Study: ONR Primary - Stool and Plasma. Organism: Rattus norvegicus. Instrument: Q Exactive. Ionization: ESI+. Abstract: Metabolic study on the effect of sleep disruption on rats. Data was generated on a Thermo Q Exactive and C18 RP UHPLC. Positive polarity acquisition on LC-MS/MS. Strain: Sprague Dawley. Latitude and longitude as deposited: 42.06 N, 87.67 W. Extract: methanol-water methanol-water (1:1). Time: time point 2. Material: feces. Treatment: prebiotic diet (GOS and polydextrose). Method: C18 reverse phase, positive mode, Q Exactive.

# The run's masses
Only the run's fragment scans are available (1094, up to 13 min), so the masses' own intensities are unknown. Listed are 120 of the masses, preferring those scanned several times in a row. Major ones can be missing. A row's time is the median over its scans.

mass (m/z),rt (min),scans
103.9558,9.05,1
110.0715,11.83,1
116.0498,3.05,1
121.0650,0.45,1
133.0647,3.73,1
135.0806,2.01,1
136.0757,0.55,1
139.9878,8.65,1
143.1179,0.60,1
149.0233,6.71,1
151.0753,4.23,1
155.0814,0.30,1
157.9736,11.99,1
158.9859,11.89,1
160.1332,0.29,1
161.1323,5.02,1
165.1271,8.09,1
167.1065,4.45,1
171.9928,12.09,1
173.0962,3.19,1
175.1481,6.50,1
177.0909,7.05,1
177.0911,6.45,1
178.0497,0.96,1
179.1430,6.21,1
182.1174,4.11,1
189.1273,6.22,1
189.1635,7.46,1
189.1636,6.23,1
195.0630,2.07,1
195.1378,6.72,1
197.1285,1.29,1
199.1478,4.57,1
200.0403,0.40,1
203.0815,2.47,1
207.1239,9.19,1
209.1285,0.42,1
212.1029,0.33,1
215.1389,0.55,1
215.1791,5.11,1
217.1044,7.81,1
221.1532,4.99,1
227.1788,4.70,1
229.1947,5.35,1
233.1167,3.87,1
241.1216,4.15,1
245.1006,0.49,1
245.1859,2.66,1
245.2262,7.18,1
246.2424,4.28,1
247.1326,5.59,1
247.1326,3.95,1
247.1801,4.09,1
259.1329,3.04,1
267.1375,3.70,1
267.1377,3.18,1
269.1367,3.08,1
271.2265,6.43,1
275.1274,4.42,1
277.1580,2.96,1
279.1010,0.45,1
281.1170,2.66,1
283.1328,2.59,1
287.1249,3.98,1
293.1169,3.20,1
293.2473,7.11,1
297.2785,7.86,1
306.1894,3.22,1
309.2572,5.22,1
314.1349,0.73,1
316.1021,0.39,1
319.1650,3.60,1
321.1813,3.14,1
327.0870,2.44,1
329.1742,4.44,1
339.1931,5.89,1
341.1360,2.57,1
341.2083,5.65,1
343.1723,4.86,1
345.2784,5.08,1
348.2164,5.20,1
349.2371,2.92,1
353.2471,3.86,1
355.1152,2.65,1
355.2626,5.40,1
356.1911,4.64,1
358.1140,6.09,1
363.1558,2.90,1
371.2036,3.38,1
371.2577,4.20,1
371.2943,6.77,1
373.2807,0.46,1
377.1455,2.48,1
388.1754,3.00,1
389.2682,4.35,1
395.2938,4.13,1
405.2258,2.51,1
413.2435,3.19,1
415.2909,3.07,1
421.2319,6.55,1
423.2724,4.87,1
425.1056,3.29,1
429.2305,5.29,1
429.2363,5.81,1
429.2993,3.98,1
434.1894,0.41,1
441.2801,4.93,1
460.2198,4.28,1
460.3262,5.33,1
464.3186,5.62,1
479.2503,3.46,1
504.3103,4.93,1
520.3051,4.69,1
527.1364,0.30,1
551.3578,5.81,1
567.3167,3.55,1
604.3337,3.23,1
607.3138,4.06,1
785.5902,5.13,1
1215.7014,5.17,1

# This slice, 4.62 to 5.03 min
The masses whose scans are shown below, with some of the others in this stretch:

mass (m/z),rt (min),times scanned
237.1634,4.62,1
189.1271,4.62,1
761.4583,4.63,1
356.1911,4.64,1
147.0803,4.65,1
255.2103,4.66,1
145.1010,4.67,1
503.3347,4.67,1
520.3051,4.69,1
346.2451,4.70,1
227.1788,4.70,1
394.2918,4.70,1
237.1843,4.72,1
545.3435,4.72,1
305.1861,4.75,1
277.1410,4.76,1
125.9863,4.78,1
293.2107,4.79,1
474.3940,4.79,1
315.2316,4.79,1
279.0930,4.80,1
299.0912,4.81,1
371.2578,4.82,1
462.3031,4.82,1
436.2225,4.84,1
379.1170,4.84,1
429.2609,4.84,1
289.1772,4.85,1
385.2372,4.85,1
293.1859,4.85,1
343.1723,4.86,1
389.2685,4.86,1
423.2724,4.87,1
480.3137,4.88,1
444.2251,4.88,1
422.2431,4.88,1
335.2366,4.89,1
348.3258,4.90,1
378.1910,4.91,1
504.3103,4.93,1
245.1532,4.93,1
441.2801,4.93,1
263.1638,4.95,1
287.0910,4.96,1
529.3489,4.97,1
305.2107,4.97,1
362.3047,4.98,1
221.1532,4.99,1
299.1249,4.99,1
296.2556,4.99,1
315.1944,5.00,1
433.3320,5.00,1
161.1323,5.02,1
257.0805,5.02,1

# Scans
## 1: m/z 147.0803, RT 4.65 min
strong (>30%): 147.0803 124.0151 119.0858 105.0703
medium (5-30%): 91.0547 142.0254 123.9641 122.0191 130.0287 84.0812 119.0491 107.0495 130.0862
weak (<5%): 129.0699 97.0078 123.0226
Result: Mass differences fit CO to 119.0858, C2H2O to 105.0703. Small ions: 129.0699 C10H9+, 119.0858 C9H11+, 107.0495 C7H7O+, 105.0703 C8H9+, 91.0547 C7H7+, 84.0812 C5H10N+. No confident formula. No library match.

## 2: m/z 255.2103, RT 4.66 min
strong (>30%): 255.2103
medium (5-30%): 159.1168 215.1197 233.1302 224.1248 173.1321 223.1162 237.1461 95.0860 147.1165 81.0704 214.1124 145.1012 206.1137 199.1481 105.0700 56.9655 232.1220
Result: Tentative composition C19H27+. A better scan would help confirm this.
Peaks:
  m/z 255.2103 precursor
  m/z 199.1481 C15H19+ (loss of C4H8)
  m/z 173.1321 C13H17+ (loss of C6H10)
  m/z 159.1168 C12H15+ (loss of C7H12)
  m/z 147.1165 C11H15+
  m/z 145.1012 C11H13+
  m/z 105.0700 C8H9+
  m/z 95.0860 C7H11+
  m/z 81.0704 C6H9+

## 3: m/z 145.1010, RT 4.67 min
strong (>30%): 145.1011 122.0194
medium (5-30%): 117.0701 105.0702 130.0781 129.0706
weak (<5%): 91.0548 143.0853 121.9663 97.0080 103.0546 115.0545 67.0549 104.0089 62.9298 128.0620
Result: Ion formula C11H13+; adduct and structure open.

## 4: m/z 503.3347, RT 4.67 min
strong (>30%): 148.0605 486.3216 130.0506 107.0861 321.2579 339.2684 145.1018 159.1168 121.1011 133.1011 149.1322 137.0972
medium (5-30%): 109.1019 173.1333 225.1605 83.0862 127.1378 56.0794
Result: Small ions: 173.1333 C13H17+, 159.1168 C12H15+, 149.1322 C11H17+, 145.1018 C11H13+, 133.1011 C10H13+, 130.0506 C5H8NO3+, 121.1011 C9H13+, 109.1019 C8H13+, 107.0861 C8H11+, 83.0862 C6H11+. No confident formula. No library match.

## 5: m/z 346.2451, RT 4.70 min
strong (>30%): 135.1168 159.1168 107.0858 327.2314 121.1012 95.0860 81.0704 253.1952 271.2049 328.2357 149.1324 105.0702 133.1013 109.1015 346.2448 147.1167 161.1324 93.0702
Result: Mass differences fit H2O to 328.2357. Small ions: 161.1324 C12H17+, 149.1324 C11H17+, 147.1167 C11H15+, 135.1168 C10H15+, 133.1013 C10H13+, 121.1012 C9H13+, 109.1015 C8H13+, 107.0858 C8H11+, 105.0702 C8H9+, 95.0860 C7H11+, 93.0702 C7H9+, 81.0704 C6H9+. No confident formula. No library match.

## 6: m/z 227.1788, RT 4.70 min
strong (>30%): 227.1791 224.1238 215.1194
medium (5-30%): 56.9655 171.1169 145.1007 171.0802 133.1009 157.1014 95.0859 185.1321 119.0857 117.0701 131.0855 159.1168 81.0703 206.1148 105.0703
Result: Tentative composition C17H23+.
Peaks:
  m/z 227.1791 precursor
  m/z 185.1321 C14H17+ (loss of C3H6)
  m/z 171.1169 C13H15+ (loss of C4H8)
  m/z 159.1168 C12H15+ (loss of C5H8)
  m/z 157.1014 C12H13+ (loss of C5H10)
  m/z 145.1007 C11H13+ (loss of C6H10)
  m/z 133.1009 C10H13+ (loss of C7H10)
  m/z 131.0855 C10H11+ (loss of C7H12)
  m/z 119.0857 C9H11+
  m/z 117.0701 C9H9+
  m/z 105.0703 C8H9+
  m/z 95.0859 C7H11+
  m/z 81.0703 C6H9+

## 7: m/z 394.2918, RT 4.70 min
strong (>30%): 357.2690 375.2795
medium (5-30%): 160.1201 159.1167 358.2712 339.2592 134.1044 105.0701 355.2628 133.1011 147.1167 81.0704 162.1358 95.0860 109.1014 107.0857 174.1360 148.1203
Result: Small ions: 159.1167 C12H15+, 147.1167 C11H15+, 133.1011 C10H13+, 109.1014 C8H13+, 107.0857 C8H11+, 105.0701 C8H9+, 95.0860 C7H11+, 81.0704 C6H9+. No confident formula. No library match.

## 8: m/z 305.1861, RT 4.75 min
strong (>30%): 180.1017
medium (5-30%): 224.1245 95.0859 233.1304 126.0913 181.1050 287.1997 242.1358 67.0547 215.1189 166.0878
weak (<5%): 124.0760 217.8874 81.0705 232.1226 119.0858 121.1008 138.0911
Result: Ion C17H25N2O3+, likely [M+H]+ of C17H24N2O3; structure open. A better scan would help confirm this.
Peaks:
  m/z 215.1189 C13H15N2O+ (loss of C4H10O2)
  m/z 180.1017 C10H14NO2+
  m/z 126.0913 C7H12NO+
  m/z 124.0760 C7H10NO+
  m/z 119.0858 C9H11+
  m/z 95.0859 C7H11+
  m/z 81.0705 C6H9+
  m/z 67.0547 C5H7+

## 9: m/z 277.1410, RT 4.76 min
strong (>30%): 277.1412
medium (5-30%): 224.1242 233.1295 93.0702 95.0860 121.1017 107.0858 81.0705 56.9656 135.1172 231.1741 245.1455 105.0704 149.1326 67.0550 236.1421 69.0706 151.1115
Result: Ion C14H22NaO4+, likely [M+Na]+ of C14H22O4; structure open. A better scan would help confirm this.
Peaks:
  m/z 277.1412 precursor
  m/z 151.1115 C10H15O+
  m/z 149.1326 C11H17+
  m/z 135.1172 C10H15+
  m/z 121.1017 C9H13+
  m/z 107.0858 C8H11+
  m/z 105.0704 C8H9+
  m/z 95.0860 C7H11+
  m/z 93.0702 C7H9+
  m/z 81.0705 C6H9+
  m/z 69.0706 C5H9+
  m/z 67.0550 C5H7+

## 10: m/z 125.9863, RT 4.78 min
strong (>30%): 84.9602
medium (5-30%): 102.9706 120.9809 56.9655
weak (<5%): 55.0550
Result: Reads as calcium adduct ion (CaC3H4NO2+).

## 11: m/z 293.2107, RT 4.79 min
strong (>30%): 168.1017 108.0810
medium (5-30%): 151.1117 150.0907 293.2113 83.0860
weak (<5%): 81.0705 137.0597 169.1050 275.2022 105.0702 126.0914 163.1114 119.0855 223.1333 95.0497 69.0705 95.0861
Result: Ion formula C18H29O3+; adduct and structure open. Much of the strong signal is not assigned to this ion.

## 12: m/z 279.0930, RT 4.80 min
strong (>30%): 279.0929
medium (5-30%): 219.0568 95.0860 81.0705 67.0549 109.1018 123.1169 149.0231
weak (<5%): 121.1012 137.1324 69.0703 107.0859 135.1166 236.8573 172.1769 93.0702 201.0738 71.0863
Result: Ion formula C18H16OP+; adduct and structure open.

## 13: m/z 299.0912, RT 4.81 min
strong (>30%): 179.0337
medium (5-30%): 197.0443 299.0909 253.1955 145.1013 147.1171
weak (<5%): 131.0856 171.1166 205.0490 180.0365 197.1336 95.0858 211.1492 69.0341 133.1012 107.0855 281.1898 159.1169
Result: Tentative composition C17H15O5+.
Peaks:
  m/z 299.0909 precursor
  m/z 197.0443 C9H9O5+
  m/z 179.0337 C9H7O4+

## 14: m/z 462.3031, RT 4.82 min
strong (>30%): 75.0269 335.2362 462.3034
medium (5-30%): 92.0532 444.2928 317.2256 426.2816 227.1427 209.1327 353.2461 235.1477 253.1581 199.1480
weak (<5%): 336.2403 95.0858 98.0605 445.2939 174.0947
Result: Tentatively CSCCNC(=O)CCC(C)C1CCC2C3C(=O)CC4CC(O)CCC4(C)C3CC(O)C12C (C27H45NO4S, [M+H-H2O]+).
Ranked candidates for C27H45NO4S [M+H-H2O]+:
  CSCCNC(=O)CCC(C)C1CCC2C3C(=O)CC4CC(O)CCC4(C)C3CC(O)C12C, p=56%
  something else, p=44%
Peaks:
  m/z 462.3034 precursor
  m/z 444.2928 C27H42NO2S+ (loss of H2O)
  m/z 426.2816 C27H40NOS+ (loss of 2 H2O)
  m/z 335.2362 C24H31O+
  m/z 317.2256 C24H29+
  m/z 253.1581 C18H21O+
  m/z 235.1477 C18H19+
  m/z 227.1427 C16H19O+
  m/z 209.1327 C16H17+
  m/z 199.1480 C15H19+
  m/z 174.0947 C8H16NOS+
  m/z 98.0605 C5H8NO+
  m/z 95.0858 C7H11+
  m/z 92.0532 C3H10NS+
  m/z 75.0269 C3H7S+

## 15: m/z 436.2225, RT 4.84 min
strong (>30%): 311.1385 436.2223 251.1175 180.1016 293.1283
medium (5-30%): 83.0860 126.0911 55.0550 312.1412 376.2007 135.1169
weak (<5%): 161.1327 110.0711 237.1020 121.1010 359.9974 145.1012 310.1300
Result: Ranked ion formulas (unconfirmed): C25H30N3O4+, score 0.60. The first would be C25H29N3O4 as [M+H]+. If C25H30N3O4+: peaks explained: 376.2007 C23H26N3O2+, 311.1385 C18H19N2O3+, 293.1283 C18H17N2O2+, 251.1175 C16H15N2O+, 237.1020 C15H13N2O+, 180.1016 C10H14NO2+, 161.1327 C12H17+, 145.1012 C11H13+, 135.1169 C10H15+, 126.0911 C7H12NO+, 121.1010 C9H13+, 110.0711 C5H8N3+, 83.0860 C6H11+, 55.0550 C4H7+. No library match.

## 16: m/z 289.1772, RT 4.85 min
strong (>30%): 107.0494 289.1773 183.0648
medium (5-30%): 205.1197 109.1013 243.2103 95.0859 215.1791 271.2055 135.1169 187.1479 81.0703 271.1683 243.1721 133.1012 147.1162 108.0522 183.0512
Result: Small ions: 135.1169 C10H15+, 133.1012 C10H13+, 109.1013 C8H13+, 107.0494 C7H7O+, 95.0859 C7H11+, 81.0703 C6H9+. No confident formula. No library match.

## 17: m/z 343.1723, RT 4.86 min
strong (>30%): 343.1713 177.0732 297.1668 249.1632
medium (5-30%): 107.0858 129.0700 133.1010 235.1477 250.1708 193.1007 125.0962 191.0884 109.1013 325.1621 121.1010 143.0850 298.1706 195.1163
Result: Tentative composition C21H27O2S+.
Peaks:
  m/z 343.1713 precursor
  m/z 325.1621 C21H25OS+ (loss of H2O)
  m/z 297.1668 C20H25S+ (loss of CH2O2)
  m/z 250.1708 C19H22+•
  m/z 249.1632 C19H21+ (loss of C2H6O2S)
  m/z 235.1477 C18H19+
  m/z 195.1163 C15H15+
  m/z 193.1007 C15H13+
  m/z 191.0884 C12H15S+
  m/z 177.0732 C11H13S+
  m/z 143.0850 C11H11+
  m/z 133.1010 C10H13+
  m/z 129.0700 C10H9+
  m/z 125.0962 C8H13O+
  m/z 121.1010 C9H13+
  m/z 109.1013 C8H13+
  m/z 107.0858 C8H11+

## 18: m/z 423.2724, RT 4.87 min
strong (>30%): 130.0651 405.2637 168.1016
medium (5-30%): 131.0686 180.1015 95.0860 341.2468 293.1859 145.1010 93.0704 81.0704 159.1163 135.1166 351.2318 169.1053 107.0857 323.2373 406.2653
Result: Tentative composition C24H39O6+. A better scan would help confirm this. Much of the strong signal is not assigned to this ion.

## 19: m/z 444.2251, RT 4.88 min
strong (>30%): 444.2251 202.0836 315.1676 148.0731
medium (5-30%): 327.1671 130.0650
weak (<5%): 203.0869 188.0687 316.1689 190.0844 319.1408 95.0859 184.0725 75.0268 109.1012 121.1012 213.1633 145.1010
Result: Tentative composition C25H31N3NaO3+.
Peaks:
  m/z 444.2251 precursor
  m/z 327.1671 C17H24N2NaO3+
  m/z 315.1676 C16H24N2NaO3+
  m/z 202.0836 C10H13NNaO2+
  m/z 188.0687 C9H11NNaO2+
  m/z 148.0731 C7H11NNaO+
  m/z 130.0650 C9H8N+

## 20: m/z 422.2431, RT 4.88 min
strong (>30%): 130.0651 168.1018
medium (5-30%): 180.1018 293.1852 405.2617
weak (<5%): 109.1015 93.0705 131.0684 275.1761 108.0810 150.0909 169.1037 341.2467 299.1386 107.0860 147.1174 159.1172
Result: Ion C25H32N3O3+, likely [M+H]+ of C25H31N3O3; structure open.
Peaks:
  m/z 293.1852 C16H25N2O3+
  m/z 180.1018 C10H14NO2+
  m/z 168.1018 C9H14NO2+
  m/z 130.0651 C9H8N+

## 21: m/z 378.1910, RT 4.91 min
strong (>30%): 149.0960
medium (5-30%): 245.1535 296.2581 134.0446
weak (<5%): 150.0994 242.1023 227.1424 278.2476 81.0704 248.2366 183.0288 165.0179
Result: Tentative composition C20H28NO6+. This ion alone may not settle the call.
Peaks:
  m/z 245.1535 C16H21O2+
  m/z 242.1023 C11H16NO5+
  m/z 149.0960 C10H13O+

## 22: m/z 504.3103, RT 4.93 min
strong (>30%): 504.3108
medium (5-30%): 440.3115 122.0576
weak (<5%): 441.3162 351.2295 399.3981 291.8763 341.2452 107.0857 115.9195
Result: Tentative composition C27H47NNaO4S+. This ion alone may not settle the call.

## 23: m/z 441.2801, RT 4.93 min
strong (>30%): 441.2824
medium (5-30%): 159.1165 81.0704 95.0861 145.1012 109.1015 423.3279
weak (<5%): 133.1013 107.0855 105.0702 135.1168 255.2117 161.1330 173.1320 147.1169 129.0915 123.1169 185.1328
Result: Small ions: 173.1320 C13H17+, 161.1330 C12H17+, 159.1165 C12H15+, 147.1169 C11H15+, 145.1012 C11H13+, 135.1168 C10H15+, 133.1013 C10H13+, 129.0915 C7H13O2+, 123.1169 C9H15+, 109.1015 C8H13+, 107.0855 C8H11+, 105.0702 C8H9+, 95.0861 C7H11+, 81.0704 C6H9+. Ranked ion formulas (unconfirmed): C31H37O2+, score 0.24. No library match.

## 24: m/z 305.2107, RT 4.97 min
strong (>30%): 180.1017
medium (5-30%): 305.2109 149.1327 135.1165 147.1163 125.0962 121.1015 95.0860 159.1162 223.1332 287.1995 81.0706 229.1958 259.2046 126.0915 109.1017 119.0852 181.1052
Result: Ion formula C19H29O3+; adduct and structure open. Much of the strong signal is not assigned to this ion.

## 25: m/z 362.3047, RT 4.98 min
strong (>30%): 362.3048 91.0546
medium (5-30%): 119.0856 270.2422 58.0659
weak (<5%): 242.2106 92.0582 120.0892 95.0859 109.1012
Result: Ion formula C23H40NO2+; adduct and structure open.
Peaks:
  m/z 362.3048 precursor
  m/z 270.2422 C16H32NO2+ (loss of C7H8)
  m/z 242.2106 C14H28NO2+
  m/z 119.0856 C9H11+
  m/z 91.0546 C7H7+
  m/z 58.0659 C3H8N+

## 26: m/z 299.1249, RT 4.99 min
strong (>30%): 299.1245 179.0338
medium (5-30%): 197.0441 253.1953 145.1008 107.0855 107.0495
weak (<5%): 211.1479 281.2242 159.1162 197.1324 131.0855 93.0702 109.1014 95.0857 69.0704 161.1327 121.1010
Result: Small ions: 145.1008 C11H13+, 131.0855 C10H11+, 107.0855 C8H11+, 107.0495 C7H7O+. No confident formula. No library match.

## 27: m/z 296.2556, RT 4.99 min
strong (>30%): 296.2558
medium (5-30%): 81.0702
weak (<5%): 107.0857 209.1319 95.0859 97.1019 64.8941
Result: Ion C16H35NNaO2+, likely [M+Na]+ of C16H35NO2; structure open. This ion alone may not settle the call.
Peaks:
  m/z 296.2558 precursor
  m/z 107.0857 C8H11+
  m/z 97.1019 C7H13+
  m/z 95.0859 C7H11+
  m/z 81.0702 C6H9+

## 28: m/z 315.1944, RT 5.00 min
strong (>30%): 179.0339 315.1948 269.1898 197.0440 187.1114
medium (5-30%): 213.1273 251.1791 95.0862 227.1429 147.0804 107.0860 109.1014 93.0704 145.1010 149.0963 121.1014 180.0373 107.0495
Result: Ion formula C20H27O3+; adduct and structure open.
Peaks:
  m/z 315.1948 precursor
  m/z 269.1898 C19H25O+ (loss of CH2O2)
  m/z 251.1791 C19H23+ (loss of CH2O2 + H2O)
  m/z 227.1429 C16H19O+ (loss of C4H8O2)
  m/z 213.1273 C15H17O+
  m/z 187.1114 C13H15O+
  m/z 149.0963 C10H13O+
  m/z 147.0804 C10H11O+
  m/z 145.1010 C11H13+
  m/z 121.1014 C9H13+
  m/z 109.1014 C8H13+
  m/z 107.0860 C8H11+
  m/z 107.0495 C7H7O+
  m/z 95.0862 C7H11+
  m/z 93.0704 C7H9+

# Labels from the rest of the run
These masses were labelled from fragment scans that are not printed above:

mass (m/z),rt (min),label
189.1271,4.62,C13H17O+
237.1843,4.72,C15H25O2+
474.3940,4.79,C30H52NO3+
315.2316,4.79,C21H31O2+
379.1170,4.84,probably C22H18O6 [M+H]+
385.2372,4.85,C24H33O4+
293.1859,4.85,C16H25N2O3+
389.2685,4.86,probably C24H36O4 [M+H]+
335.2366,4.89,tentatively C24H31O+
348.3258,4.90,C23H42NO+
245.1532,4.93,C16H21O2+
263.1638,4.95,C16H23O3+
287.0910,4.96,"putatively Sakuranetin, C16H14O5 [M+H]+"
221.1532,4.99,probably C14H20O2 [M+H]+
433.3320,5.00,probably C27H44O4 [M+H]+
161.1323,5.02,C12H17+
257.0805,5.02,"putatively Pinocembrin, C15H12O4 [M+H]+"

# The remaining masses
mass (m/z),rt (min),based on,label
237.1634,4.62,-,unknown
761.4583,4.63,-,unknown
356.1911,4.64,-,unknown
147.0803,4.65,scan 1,unknown
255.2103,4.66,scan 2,tentatively C19H27+
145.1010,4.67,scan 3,probably C11H13+
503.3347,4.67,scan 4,unknown
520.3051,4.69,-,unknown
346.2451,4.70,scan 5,unknown
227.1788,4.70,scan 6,tentatively C17H23+
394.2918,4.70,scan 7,unknown
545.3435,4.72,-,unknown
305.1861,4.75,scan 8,probably C17H24N2O3 [M+H]+
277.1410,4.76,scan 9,probably C14H22O4 [M+Na]+
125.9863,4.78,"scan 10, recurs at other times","probably a calcium adduct ion (perhaps background, or a peak's tail)"
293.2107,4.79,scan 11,probably C18H29O3+ (the spectrum may be mixed)
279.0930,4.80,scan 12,probably C18H16OP+
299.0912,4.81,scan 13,tentatively C17H15O5+
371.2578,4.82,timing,probably [M+H-H2O]+ of the molecule that gives 389.2685 (C24H36O4)
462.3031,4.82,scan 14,"tentatively CSCCNC(=O)CCC(C)C1CCC2C3C(=O)CC4CC(O)CCC4(C)C3CC(O)C12C, C27H45NO4S [M+H-H2O]+"
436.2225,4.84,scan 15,unknown
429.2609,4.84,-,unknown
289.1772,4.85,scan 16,unknown
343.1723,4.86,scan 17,tentatively C21H27O2S+
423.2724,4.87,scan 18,tentatively C24H39O6+ (the spectrum may be mixed)
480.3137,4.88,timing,probably [M+H]+ of the molecule that gives 462.3031 (C27H45NO4S)
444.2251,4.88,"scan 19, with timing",probably [M+Na]+ of the molecule that gives 422.2431 (C25H31N3O3)
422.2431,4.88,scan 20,probably C25H31N3O3 [M+H]+
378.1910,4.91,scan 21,tentatively C20H28NO6+
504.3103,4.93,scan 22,tentatively C27H47NNaO4S+
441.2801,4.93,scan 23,unknown
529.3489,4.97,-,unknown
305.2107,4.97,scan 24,probably C19H29O3+ (the spectrum may be mixed)
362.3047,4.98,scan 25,C23H40NO2+
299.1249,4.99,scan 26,unknown
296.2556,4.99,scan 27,probably C16H35NO2 [M+Na]+
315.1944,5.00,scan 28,C20H27O3+

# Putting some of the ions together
- At 4.82 min, 2 masses probably come from one molecule, tentatively CSCCNC(=O)CCC(C)C1CCC2C3C(=O)CC4CC(O)CCC4(C)C3CC(O)C12C (C27H45NO4S): 462.3031 [M+H-H2O]+ and 480.3137 [M+H]+.
- At 4.86 min, 2 masses probably come from one molecule, C24H36O4: 389.2685 [M+H]+ and 371.2578 [M+H-H2O]+.
- At 4.88 min, 2 masses probably come from one molecule, C25H31N3O3: 422.2431 [M+H]+ and 444.2251 [M+Na]+.